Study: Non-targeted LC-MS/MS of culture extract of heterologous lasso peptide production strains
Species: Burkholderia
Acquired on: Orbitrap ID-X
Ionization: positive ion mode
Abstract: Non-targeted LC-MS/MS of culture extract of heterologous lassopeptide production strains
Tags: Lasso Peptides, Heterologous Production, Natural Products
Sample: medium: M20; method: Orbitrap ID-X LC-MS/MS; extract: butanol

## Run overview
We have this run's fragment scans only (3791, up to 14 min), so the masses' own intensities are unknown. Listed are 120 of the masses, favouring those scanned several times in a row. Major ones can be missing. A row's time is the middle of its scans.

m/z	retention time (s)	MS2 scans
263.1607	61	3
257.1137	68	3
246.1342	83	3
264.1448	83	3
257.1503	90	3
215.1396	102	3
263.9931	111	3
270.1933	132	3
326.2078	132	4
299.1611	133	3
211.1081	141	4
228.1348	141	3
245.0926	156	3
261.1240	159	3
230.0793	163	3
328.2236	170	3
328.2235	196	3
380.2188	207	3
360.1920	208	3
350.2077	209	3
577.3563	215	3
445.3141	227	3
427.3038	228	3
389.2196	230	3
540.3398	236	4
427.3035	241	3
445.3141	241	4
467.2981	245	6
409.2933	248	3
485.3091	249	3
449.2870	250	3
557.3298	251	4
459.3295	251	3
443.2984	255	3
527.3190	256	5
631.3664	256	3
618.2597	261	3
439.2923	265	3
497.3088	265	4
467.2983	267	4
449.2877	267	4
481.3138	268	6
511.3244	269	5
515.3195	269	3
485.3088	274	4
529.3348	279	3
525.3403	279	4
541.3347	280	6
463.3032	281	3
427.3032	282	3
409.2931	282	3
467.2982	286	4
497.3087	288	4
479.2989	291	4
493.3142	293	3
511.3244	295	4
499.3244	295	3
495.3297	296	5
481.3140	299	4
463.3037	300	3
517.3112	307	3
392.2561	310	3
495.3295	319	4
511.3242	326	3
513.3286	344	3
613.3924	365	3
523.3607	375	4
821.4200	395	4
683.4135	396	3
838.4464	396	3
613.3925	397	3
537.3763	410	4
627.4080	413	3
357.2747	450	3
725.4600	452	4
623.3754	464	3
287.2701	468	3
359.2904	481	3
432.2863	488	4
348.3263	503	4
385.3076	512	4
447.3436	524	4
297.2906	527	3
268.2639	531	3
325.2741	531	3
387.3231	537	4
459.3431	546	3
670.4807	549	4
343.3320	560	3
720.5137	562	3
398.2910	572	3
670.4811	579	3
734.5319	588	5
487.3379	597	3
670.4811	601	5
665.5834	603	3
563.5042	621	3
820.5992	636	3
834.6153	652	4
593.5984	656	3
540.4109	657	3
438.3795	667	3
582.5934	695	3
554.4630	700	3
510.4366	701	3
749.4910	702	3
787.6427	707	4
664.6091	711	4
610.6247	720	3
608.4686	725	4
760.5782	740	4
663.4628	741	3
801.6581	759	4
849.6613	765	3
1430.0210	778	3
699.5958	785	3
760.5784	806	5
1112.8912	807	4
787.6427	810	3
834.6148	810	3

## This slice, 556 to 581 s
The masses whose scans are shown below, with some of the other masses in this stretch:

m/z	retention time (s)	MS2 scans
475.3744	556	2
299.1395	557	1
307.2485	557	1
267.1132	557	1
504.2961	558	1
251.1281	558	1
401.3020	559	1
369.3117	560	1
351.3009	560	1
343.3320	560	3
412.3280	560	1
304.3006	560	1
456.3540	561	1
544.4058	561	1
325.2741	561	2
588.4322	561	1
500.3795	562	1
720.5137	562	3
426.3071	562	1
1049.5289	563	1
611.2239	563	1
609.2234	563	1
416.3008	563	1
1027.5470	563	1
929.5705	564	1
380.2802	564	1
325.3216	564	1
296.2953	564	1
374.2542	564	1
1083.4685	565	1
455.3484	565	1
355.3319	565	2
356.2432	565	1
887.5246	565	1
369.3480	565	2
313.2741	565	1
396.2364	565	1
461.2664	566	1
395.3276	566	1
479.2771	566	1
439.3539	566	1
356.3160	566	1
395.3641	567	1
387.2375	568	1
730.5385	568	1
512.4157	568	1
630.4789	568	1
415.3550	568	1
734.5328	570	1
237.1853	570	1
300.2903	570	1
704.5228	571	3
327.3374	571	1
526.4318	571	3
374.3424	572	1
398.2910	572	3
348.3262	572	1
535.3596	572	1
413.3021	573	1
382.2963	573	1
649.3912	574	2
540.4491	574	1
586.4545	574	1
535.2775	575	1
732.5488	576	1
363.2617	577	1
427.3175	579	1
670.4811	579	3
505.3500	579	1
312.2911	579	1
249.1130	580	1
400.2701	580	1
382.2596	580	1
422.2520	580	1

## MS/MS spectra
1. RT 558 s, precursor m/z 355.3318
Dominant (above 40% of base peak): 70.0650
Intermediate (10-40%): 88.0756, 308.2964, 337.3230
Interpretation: Likely formula C21H42N2O2 ([M+H]+, ion C21H43N2O2+). (p = 0.86).
Assigned peaks: 70.0650 = C4H8N+; 88.0756 = C4H10NO+

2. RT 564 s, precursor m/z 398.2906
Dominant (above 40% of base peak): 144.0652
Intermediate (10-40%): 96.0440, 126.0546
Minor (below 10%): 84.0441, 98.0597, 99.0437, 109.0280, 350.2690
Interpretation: Composition C22H40NO5+; not identified further. (p = 0.99).
Assigned peaks: 84.0441 = C4H6NO+; 96.0440 = C5H6NO+; 98.0597 = C5H8NO+; 99.0437 = C5H7O2+; 109.0280 = C6H5O2+; 126.0546 = C6H8NO2+; 144.0652 = C6H10NO3+; 350.2690 = C21H36NO3+ (CH4O2 lost)

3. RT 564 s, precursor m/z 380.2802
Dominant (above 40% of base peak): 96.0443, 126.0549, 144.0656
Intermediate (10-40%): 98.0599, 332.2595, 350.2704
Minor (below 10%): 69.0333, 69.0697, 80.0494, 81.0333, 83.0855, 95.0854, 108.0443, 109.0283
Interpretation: Composition C22H38NO4+; not identified further. (p = 0.98).
Assigned peaks: 69.0333 = C4H5O+; 69.0697 = C5H9+; 80.0494 = C5H6N+; 81.0333 = C5H5O+; 83.0855 = C6H11+; 95.0854 = C7H11+; 96.0443 = C5H6NO+; 98.0599 = C5H8NO+; 108.0443 = C6H6NO+; 109.0283 = C6H5O2+; 126.0549 = C6H8NO2+; 144.0656 = C6H10NO3+; 332.2595 = C21H34NO2+ (CH4O2 lost); 350.2704 = C21H36NO3+ (CH2O lost)

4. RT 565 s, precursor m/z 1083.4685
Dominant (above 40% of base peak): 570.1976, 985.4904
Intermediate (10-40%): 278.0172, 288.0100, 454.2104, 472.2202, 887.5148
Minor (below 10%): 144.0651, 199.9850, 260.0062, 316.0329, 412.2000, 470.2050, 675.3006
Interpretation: Losses from the precursor: H3PO4 to 985.4904. By mass alone: 144.0651 C6H10NO3+.

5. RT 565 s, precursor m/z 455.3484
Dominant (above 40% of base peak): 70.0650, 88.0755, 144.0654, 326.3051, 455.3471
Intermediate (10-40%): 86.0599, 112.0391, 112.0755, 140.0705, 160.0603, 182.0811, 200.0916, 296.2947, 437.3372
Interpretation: Tentative composition C25H47N2O5+. (p = 0.77).
Assigned peaks: 70.0650 = C4H8N+; 86.0599 = C4H8NO+; 88.0755 = C4H10NO+; 112.0391 = C5H6NO2+; 112.0755 = C6H10NO+; 140.0705 = C7H10NO2+; 144.0654 = C6H10NO3+; 160.0603 = C6H10NO4+; 182.0811 = C9H12NO3+; 200.0916 = C9H14NO4+; 296.2947 = C19H38NO+ (C6H9NO4 lost); 326.3051 = C20H40NO2+ (C5H7NO3 lost); 437.3372 = C25H45N2O4+ (H2O lost); 455.3471 = C25H47N2O5+ (precursor)

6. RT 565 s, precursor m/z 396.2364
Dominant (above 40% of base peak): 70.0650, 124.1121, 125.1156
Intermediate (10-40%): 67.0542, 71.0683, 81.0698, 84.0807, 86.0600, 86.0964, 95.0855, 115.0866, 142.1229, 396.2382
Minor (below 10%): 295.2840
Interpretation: Likely formula C19H35NO6 ([M+Na]+, ion C19H35NNaO6+). (p = 0.93). Likely class: Carboxylic acids and derivatives. Another ion of the same compound would help confirm this.
Assigned peaks: 67.0542 = C5H7+; 70.0650 = C4H8N+; 81.0698 = C6H9+; 84.0807 = C5H10N+; 86.0600 = C4H8NO+; 86.0964 = C5H12N+; 95.0855 = C7H11+; 124.1121 = C8H14N+; 142.1229 = C8H16NO+; 396.2382 = C19H35NNaO6+ (precursor)

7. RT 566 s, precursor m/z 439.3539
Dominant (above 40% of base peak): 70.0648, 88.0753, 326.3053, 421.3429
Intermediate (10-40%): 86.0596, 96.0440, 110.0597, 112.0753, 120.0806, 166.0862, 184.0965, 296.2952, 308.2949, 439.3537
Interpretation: Composition C25H47N2O4+; not identified further. (p = 0.96).
Assigned peaks: 70.0648 = C4H8N+; 86.0596 = C4H8NO+; 88.0753 = C4H10NO+; 96.0440 = C5H6NO+; 110.0597 = C6H8NO+; 112.0753 = C6H10NO+; 120.0806 = C8H10N+; 166.0862 = C9H12NO2+; 184.0965 = C9H14NO3+; 296.2952 = C19H38NO+ (C6H9NO3 lost); 308.2949 = C20H38NO+ (C5H9NO3 lost); 326.3053 = C20H40NO2+ (C5H7NO2 lost); 421.3429 = C25H45N2O3+ (H2O lost); 439.3537 = C25H47N2O4+ (precursor)

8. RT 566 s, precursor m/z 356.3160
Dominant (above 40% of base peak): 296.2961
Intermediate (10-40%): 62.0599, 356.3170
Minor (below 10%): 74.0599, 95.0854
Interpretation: Likely formula C21H41NO3 ([M+H]+, ion C21H42NO3+). (p = 0.87).
Assigned peaks: 62.0599 = C2H8NO+; 74.0599 = C3H8NO+; 95.0854 = C7H11+; 296.2961 = C19H38NO+ (C2H4O2 lost); 356.3170 = C21H42NO3+ (precursor)

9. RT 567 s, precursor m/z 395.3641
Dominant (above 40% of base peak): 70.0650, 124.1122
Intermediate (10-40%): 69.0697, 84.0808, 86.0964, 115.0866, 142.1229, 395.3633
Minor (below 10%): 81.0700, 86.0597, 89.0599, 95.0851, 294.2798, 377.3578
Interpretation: Composition C24H47N2O2+; not identified further. (p = 0.94).
Assigned peaks: 69.0697 = C5H9+; 70.0650 = C4H8N+; 81.0700 = C6H9+; 84.0808 = C5H10N+; 86.0597 = C4H8NO+; 86.0964 = C5H12N+; 95.0851 = C7H11+; 115.0866 = C5H11N2O+; 124.1122 = C8H14N+; 142.1229 = C8H16NO+; 294.2798 = C19H36NO+ (C5H11NO lost); 395.3633 = C24H47N2O2+ (precursor)

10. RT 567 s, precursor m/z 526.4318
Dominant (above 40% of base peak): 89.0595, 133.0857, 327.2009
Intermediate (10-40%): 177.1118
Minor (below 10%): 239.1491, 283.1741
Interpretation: Likely formula C27H56O8 ([M+NH4]+, ion C27H60NO8+). (p = 0.99). Likely class: Organooxygen compounds.
Assigned peaks: 239.1491 = C10H23O6+; 283.1741 = C12H27O7+; 327.2009 = C14H31O8+ (C13H29N lost)
Possible structures for C27H56O8 [M+NH4]+ (probability): CCCCCCCCCCCCCOCCOCCOCCOCCOCCOCCOCCO 19%; CCCCCCCCCCCC(C)OCCOCCOCCOCCOCCOCCOCCO (in silico) 10%; none of these 71%

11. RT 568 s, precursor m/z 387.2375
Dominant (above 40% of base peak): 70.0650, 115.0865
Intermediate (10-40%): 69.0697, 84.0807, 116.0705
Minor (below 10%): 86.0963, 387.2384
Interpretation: By mass alone: 116.0705 C5H10NO2+, 115.0865 C5H11N2O+, 86.0963 C5H12N+, 84.0807 C5H10N+, 70.0650 C4H8N+, 69.0697 C5H9+.

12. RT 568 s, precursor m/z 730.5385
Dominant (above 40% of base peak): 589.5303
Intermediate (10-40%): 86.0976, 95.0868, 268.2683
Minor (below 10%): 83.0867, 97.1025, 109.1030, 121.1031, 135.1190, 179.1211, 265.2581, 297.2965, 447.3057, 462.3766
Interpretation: Probably PA 37:3, C40H73O8P, as [M+NH4]+. (p = 0.75).
Assigned peaks: 589.5303 = C35H74O4P+ (C5H3NO4 lost)

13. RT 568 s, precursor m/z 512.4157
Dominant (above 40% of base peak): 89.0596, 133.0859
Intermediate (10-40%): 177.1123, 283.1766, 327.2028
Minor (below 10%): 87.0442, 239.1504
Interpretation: Likely formula C26H54O8 ([M+NH4]+, ion C26H58NO8+). (p = 0.96). Likely class: Organooxygen compounds.
Assigned peaks: 87.0442 = C4H7O2+; 89.0596 = C4H9O2+; 133.0859 = C6H13O3+; 177.1123 = C8H17O4+; 327.2028 = C14H31O8+ (C12H27N lost)

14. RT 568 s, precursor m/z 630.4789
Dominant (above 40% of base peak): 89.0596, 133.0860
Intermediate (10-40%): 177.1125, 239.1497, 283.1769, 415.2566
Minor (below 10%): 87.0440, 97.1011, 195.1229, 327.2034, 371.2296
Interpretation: Likely formula C31H64O11 ([M+NH4]+, ion C31H68NO11+). (p = 0.82).
Assigned peaks: 87.0440 = C4H7O2+; 89.0596 = C4H9O2+; 97.1011 = C7H13+; 133.0860 = C6H13O3+; 177.1125 = C8H17O4+; 195.1229 = C8H19O5+; 239.1497 = C10H23O6+; 283.1769 = C15H25NO4+•
Possible structures for C31H64O11 [M+NH4]+ (probability): CCCCCCCCCCCOCCOCCOCCOCCOCCOCCOCCOCCOCCOCCO 35%; CCCCCC(CCCCC)OCCOCCOCCOCCOCCOCCOCCOCCOCCOCCO 7%; none of these 58%

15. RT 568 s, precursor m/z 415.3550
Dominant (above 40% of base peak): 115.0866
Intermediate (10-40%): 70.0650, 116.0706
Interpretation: Likely formula C23H46N2O4 ([M+H]+, ion C23H47N2O4+). (p = 0.99). Likely class: Carboxylic acids and derivatives.
Assigned peaks: 70.0650 = C4H8N+; 115.0866 = C5H11N2O+; 116.0706 = C5H10NO2+
Possible structures for C23H46N2O4 [M+H]+ (probability): 3-hydroxyoctadecanoyl ornithine, CCCCCCCCCCCCCCCC(O)CC(=O)NC(CCCN)C(=O)O 19%; none of these 81%

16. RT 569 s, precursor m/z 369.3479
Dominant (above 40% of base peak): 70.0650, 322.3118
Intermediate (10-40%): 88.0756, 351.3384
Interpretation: Likely formula C22H44N2O2 ([M+H]+, ion C22H45N2O2+). (p = 0.71).
Assigned peaks: 70.0650 = C4H8N+; 88.0756 = C4H10NO+; 322.3118 = C21H40NO+ (CH5NO lost); 351.3384 = C22H43N2O+ (H2O lost)

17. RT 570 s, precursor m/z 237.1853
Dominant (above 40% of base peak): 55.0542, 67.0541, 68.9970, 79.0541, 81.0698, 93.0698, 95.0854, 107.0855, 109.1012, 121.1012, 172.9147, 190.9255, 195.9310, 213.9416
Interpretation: Composition C15H25O2+; not identified further. (p = 1.00).
Assigned peaks: 55.0542 = C4H7+ (C11H18O2 lost); 67.0541 = C5H7+ (C10H18O2 lost); 68.9970 = C3HO2+ (C12H24 lost); 79.0541 = C6H7+ (C9H18O2 lost); 81.0698 = C6H9+ (C9H16O2 lost); 93.0698 = C7H9+ (C8H16O2 lost); 95.0854 = C7H11+ (C8H14O2 lost); 107.0855 = C8H11+ (C7H14O2 lost); 109.1012 = C8H13+ (C7H12O2 lost); 121.1012 = C9H13+ (C6H12O2 lost)

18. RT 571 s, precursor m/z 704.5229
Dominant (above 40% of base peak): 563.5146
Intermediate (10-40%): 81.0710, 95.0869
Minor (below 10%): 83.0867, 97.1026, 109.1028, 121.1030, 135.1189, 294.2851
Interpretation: Composition C38H75NO8P+; not identified further. (p = 0.91). Likely class: Glycerophospholipids.
Assigned peaks: 563.5146 = C33H72O4P+ (C5H3NO4 lost)

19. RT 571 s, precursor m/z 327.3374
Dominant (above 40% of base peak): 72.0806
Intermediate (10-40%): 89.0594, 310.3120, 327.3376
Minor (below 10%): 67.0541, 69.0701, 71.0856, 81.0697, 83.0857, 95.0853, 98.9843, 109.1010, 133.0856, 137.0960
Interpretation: Tentative: palmitoylputrescine (C20H42N2O, [M+H]+), CCCCCCCCCCCCCCCC(=O)NCCCCN, or a close isomer. Chain isomers are possible. (Lipids and lipid-like molecules / Fatty Acyls).
Assigned peaks: 67.0541 = C5H7+; 69.0701 = C5H9+; 71.0856 = C5H11+; 72.0806 = C4H10N+; 81.0697 = C6H9+; 83.0857 = C6H11+; 95.0853 = C7H11+; 109.1010 = C8H13+; 327.3376 = C20H43N2O+ (precursor)

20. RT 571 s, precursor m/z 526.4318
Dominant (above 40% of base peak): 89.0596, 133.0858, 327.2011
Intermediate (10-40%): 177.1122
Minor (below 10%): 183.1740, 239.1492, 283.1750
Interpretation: Likely formula C27H56O8 ([M+NH4]+, ion C27H60NO8+). (p = 0.99). Likely class: Organooxygen compounds.
Assigned peaks: 183.1740 = C12H23O+; 239.1492 = C10H23O6+; 283.1750 = C12H27O7+; 327.2011 = C14H31O8+ (C13H29N lost)
Possible structures for C27H56O8 [M+NH4]+ (probability): CCCCCCCCCCCCCOCCOCCOCCOCCOCCOCCOCCO 19%; CCCCCCCCCCCC(C)OCCOCCOCCOCCOCCOCCOCCO (in silico) 10%; none of these 71%

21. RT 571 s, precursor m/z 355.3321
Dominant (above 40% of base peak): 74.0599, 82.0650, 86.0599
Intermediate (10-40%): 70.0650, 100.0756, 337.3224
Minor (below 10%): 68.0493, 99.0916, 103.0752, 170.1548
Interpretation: Level 4: C21H42N2O2 | [M+H]+.
Assigned peaks: 68.0493 = C4H6N+; 70.0650 = C4H8N+; 74.0599 = C3H8NO+; 82.0650 = C5H8N+; 86.0599 = C4H8NO+; 99.0916 = C5H11N2+; 100.0756 = C5H10NO+; 103.0752 = C5H11O2+; 170.1548 = C10H20NO+ (C11H23NO lost); 337.3224 = C21H41N2O+ (H2O lost)

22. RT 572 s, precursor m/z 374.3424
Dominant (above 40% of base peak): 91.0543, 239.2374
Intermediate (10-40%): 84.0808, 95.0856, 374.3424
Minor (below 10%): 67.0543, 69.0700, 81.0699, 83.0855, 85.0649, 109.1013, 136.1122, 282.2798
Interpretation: Likely formula C25H44NO ([M]+, ion C25H44NO+). (p = 0.89). Likely class: Benzene and substituted derivatives.
Assigned peaks: 67.0543 = C5H7+; 69.0700 = C5H9+; 81.0699 = C6H9+; 83.0855 = C6H11+; 84.0808 = C5H10N+; 85.0649 = C5H9O+; 91.0543 = C7H7+; 95.0856 = C7H11+; 109.1013 = C8H13+; 136.1122 = C9H14N+; 239.2374 = C16H31O+ (C9H13N lost); 282.2798 = C18H36NO+ (C7H8 lost); 374.3424 = C25H44NO+ (precursor)
Possible structures for C25H44NO [M]+ (probability): CCCCCCCCCCCC(=O)CCCC[N+](C)(C)Cc1ccccc1 (in silico) 15%; CCCCCCCCCCCCC(=O)CCC[N+](C)(C)Cc1ccccc1 (in silico) 6%; none of these 79%

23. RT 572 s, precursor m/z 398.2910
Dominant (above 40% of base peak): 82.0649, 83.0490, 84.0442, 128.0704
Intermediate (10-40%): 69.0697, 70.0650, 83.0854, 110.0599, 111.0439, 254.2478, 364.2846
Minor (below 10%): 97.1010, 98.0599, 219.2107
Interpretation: Composition C22H40NO5+; not identified further. (p = 0.99).
Assigned peaks: 69.0697 = C5H9+; 70.0650 = C4H8N+; 82.0649 = C5H8N+; 83.0490 = C5H7O+; 83.0854 = C6H11+; 84.0442 = C4H6NO+; 97.1010 = C7H13+; 98.0599 = C5H8NO+; 110.0599 = C6H8NO+; 111.0439 = C6H7O2+; 128.0704 = C6H10NO2+; 219.2107 = C16H27+ (C6H13NO5 lost); 254.2478 = C16H32NO+ (C6H8O4 lost)

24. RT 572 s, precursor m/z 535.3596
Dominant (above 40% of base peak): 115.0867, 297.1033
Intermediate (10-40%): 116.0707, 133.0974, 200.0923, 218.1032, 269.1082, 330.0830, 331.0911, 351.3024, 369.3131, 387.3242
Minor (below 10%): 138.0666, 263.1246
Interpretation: By mass alone: 133.0974 C5H13N2O2+, 116.0707 C5H10NO2+, 115.0867 C5H11N2O+.

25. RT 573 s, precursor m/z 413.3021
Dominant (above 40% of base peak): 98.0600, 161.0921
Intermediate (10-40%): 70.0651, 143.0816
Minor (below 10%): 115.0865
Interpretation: Likely formula C22H40N2O5 ([M+H]+, ion C22H41N2O5+). (p = 0.75). Likely class: Carboxylic acids and derivatives.
Assigned peaks: 70.0651 = C4H8N+; 98.0600 = C5H8NO+; 115.0865 = C5H11N2O+; 143.0816 = C6H11N2O2+; 161.0921 = C6H13N2O3+

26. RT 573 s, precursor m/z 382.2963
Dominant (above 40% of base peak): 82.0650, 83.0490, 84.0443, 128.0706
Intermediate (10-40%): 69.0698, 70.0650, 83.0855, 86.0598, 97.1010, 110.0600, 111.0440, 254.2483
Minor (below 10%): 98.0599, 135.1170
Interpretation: Tentative composition C22H40NO4+. (p = 0.89).
Assigned peaks: 69.0698 = C5H9+; 70.0650 = C4H8N+; 82.0650 = C5H8N+; 83.0490 = C5H7O+; 83.0855 = C6H11+; 84.0443 = C4H6NO+; 86.0598 = C4H8NO+; 97.1010 = C7H13+; 98.0599 = C5H8NO+; 110.0600 = C6H8NO+; 111.0440 = C6H7O2+; 128.0706 = C6H10NO2+; 135.1170 = C10H15+; 254.2483 = C16H32NO+ (C6H8O3 lost)

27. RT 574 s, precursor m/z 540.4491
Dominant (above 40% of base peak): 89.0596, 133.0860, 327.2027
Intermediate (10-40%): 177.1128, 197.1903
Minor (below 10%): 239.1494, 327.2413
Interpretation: Tentatively CCCCCCCCCCCCCCOCCOCCOCCOCCOCCOCCOCCO or a related isomer (C28H58O8, [M+NH4]+). (p = 0.60). Likely class: Organooxygen compounds.
Assigned peaks: 197.1903 = C13H25O+; 239.1494 = C10H23O6+; 327.2027 = C14H31O8+

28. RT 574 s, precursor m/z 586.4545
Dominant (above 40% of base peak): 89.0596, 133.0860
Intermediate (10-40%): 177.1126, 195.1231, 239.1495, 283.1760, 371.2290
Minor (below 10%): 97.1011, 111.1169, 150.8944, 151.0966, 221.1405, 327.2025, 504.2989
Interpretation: Likely formula C29H60O10 ([M+NH4]+, ion C29H64NO10+). (p = 0.83).
Assigned peaks: 89.0596 = C4H9O2+; 97.1011 = C7H13+; 111.1169 = C8H15+; 133.0860 = C6H13O3+; 151.0966 = C6H15O4+; 177.1126 = C8H17O4+; 195.1231 = C8H19O5+; 239.1495 = C10H23O6+; 283.1760 = C12H27O7+; 327.2025 = C14H31O8+; 371.2290 = C16H35O9+

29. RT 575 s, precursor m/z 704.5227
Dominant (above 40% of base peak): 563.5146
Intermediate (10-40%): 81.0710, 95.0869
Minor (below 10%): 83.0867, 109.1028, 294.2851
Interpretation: Composition C38H75NO8P+; not identified further. (p = 0.91). Likely class: Glycerophospholipids.
Assigned peaks: 563.5146 = C33H72O4P+ (C5H3NO4 lost)

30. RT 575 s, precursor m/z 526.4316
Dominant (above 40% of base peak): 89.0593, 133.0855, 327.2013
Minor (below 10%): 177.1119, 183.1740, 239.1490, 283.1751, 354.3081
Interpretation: Likely formula C27H56O8 ([M+NH4]+, ion C27H60NO8+). (p = 0.98). Likely class: Organooxygen compounds.
Assigned peaks: 183.1740 = C12H23O+; 239.1490 = C10H23O6+; 283.1751 = C12H27O7+; 327.2013 = C14H31O8+ (C13H29N lost)
Possible structures for C27H56O8 [M+NH4]+ (probability): CCCCCCCCCCCCCOCCOCCOCCOCCOCCOCCOCCO 19%; CCCCCCCCCCCC(C)OCCOCCOCCOCCOCCOCCOCCO (in silico) 10%; none of these 71%

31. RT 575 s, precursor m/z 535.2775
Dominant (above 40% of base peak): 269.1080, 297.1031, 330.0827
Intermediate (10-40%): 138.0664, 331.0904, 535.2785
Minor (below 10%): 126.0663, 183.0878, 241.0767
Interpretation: By mass alone: 138.0664 C6H8N3O+, 126.0663 C5H8N3O+.

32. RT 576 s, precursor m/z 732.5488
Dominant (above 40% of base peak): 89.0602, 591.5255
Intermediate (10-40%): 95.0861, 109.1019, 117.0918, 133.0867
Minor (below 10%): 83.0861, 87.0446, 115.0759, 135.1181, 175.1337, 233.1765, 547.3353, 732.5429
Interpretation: Likely formula C36H74O13 ([M+NH4]+, ion C36H78NO13+). A better scan would help confirm this. (p = 0.77).
Assigned peaks: 83.0861 = C6H11+; 87.0446 = C4H7O2+; 89.0602 = C4H9O2+; 95.0861 = C7H11+; 109.1019 = C8H13+; 115.0759 = C6H11O2+; 117.0918 = C6H13O2+; 133.0867 = C6H13O3+; 175.1337 = C9H19O3+; 732.5429 = C36H78NO13+ (precursor)

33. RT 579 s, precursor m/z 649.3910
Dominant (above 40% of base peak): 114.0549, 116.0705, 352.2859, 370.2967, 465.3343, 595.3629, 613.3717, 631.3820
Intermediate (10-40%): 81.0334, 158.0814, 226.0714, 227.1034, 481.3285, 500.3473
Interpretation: By mass alone: 158.0814 C7H12NO3+, 116.0705 C5H10NO2+, 114.0549 C5H8NO2+, 81.0334 C5H5O+. Ranked ion formulas (unconfirmed): C31H57N2O12+, score 0.45.

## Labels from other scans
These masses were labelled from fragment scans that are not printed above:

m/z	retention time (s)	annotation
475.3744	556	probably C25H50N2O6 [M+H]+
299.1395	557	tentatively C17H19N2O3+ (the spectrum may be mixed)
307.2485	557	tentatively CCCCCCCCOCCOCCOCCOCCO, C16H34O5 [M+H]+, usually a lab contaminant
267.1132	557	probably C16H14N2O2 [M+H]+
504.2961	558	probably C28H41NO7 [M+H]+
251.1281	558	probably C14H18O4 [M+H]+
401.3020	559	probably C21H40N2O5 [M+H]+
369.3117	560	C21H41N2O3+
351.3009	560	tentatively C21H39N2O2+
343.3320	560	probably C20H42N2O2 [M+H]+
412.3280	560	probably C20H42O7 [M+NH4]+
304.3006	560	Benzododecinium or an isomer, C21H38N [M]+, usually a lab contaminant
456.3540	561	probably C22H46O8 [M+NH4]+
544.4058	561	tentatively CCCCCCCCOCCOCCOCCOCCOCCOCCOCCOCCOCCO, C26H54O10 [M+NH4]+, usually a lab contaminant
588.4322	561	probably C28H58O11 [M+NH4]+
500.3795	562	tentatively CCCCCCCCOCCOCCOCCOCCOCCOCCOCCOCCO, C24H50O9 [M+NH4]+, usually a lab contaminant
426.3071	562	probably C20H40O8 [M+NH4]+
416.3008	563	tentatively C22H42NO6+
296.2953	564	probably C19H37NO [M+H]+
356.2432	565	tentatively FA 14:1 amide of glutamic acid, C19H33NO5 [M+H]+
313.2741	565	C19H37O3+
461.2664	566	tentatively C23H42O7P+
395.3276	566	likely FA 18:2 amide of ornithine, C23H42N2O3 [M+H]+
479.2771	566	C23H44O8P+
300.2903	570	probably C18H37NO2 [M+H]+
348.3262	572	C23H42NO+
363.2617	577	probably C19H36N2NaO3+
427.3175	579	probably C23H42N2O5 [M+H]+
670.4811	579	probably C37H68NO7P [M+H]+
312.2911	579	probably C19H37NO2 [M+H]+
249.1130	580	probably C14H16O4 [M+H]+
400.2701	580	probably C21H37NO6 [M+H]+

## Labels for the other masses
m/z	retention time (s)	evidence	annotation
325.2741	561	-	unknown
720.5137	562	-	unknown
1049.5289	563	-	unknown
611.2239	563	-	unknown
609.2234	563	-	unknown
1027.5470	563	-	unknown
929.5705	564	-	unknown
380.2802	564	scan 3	C22H38NO4+
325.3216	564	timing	probably [M+H-H2O]+ of the molecule that gives 343.3320 (C20H42N2O2)
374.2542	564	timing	probably [M+H]+ of the molecule that gives 396.2364 (C19H35NO6)
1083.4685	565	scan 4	unknown
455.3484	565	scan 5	tentatively C25H47N2O5+
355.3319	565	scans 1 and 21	probably C21H42N2O2 [M+H]+
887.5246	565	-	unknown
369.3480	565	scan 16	probably C22H44N2O2 [M+H]+
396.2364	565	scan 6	probably C19H35NO6 [M+Na]+
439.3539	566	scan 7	C25H47N2O4+
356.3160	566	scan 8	probably C21H41NO3 [M+H]+
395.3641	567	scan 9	C24H47N2O2+
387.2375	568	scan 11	unknown
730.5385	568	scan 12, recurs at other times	likely PA 37:3, C40H73O8P [M+NH4]+ (perhaps background, or a peak's tail)
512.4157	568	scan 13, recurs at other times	probably C26H54O8 [M+NH4]+ (perhaps background, or a peak's tail)
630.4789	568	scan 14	probably C31H64O11 [M+NH4]+
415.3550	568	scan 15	probably C23H46N2O4 [M+H]+
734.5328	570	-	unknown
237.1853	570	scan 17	C15H25O2+
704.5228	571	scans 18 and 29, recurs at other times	C38H75NO8P+ (perhaps background, or a peak's tail)
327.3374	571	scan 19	tentatively palmitoylputrescine or an isomer, C20H42N2O [M+H]+
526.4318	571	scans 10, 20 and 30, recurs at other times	probably C27H56O8 [M+NH4]+ (perhaps background, or a peak's tail)
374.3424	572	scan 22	probably C25H44NO [M]+
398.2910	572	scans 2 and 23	C22H40NO5+
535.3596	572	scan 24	unknown
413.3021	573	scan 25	probably C22H40N2O5 [M+H]+
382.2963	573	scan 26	tentatively C22H40NO4+
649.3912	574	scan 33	unknown
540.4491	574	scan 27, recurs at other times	tentatively CCCCCCCCCCCCCCOCCOCCOCCOCCOCCOCCOCCO or an isomer, C28H58O8 [M+NH4]+, usually a lab contaminant (perhaps background, or a peak's tail)
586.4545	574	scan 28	probably C29H60O10 [M+NH4]+
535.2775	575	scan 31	unknown
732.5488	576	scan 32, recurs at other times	probably C36H74O13 [M+NH4]+ (perhaps background, or a peak's tail)
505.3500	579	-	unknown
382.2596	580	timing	probably [M+H-H2O]+ of the molecule that gives 400.2701 (C21H37NO6)
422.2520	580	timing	probably [M+Na]+ of the molecule that gives 400.2701 (C21H37NO6)

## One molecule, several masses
- At 560 s, 2 masses probably come from one molecule, C20H42N2O2: 343.3320 [M+H]+ and 325.3216 [M+H-H2O]+.
- At 565 s, 2 masses probably come from one molecule, C19H35NO6: 396.2364 [M+Na]+ and 374.2542 [M+H]+.
- At 580 s, 3 masses probably come from one molecule, C21H37NO6: 400.2701 [M+H]+, 422.2520 [M+Na]+ and 382.2596 [M+H-H2O]+.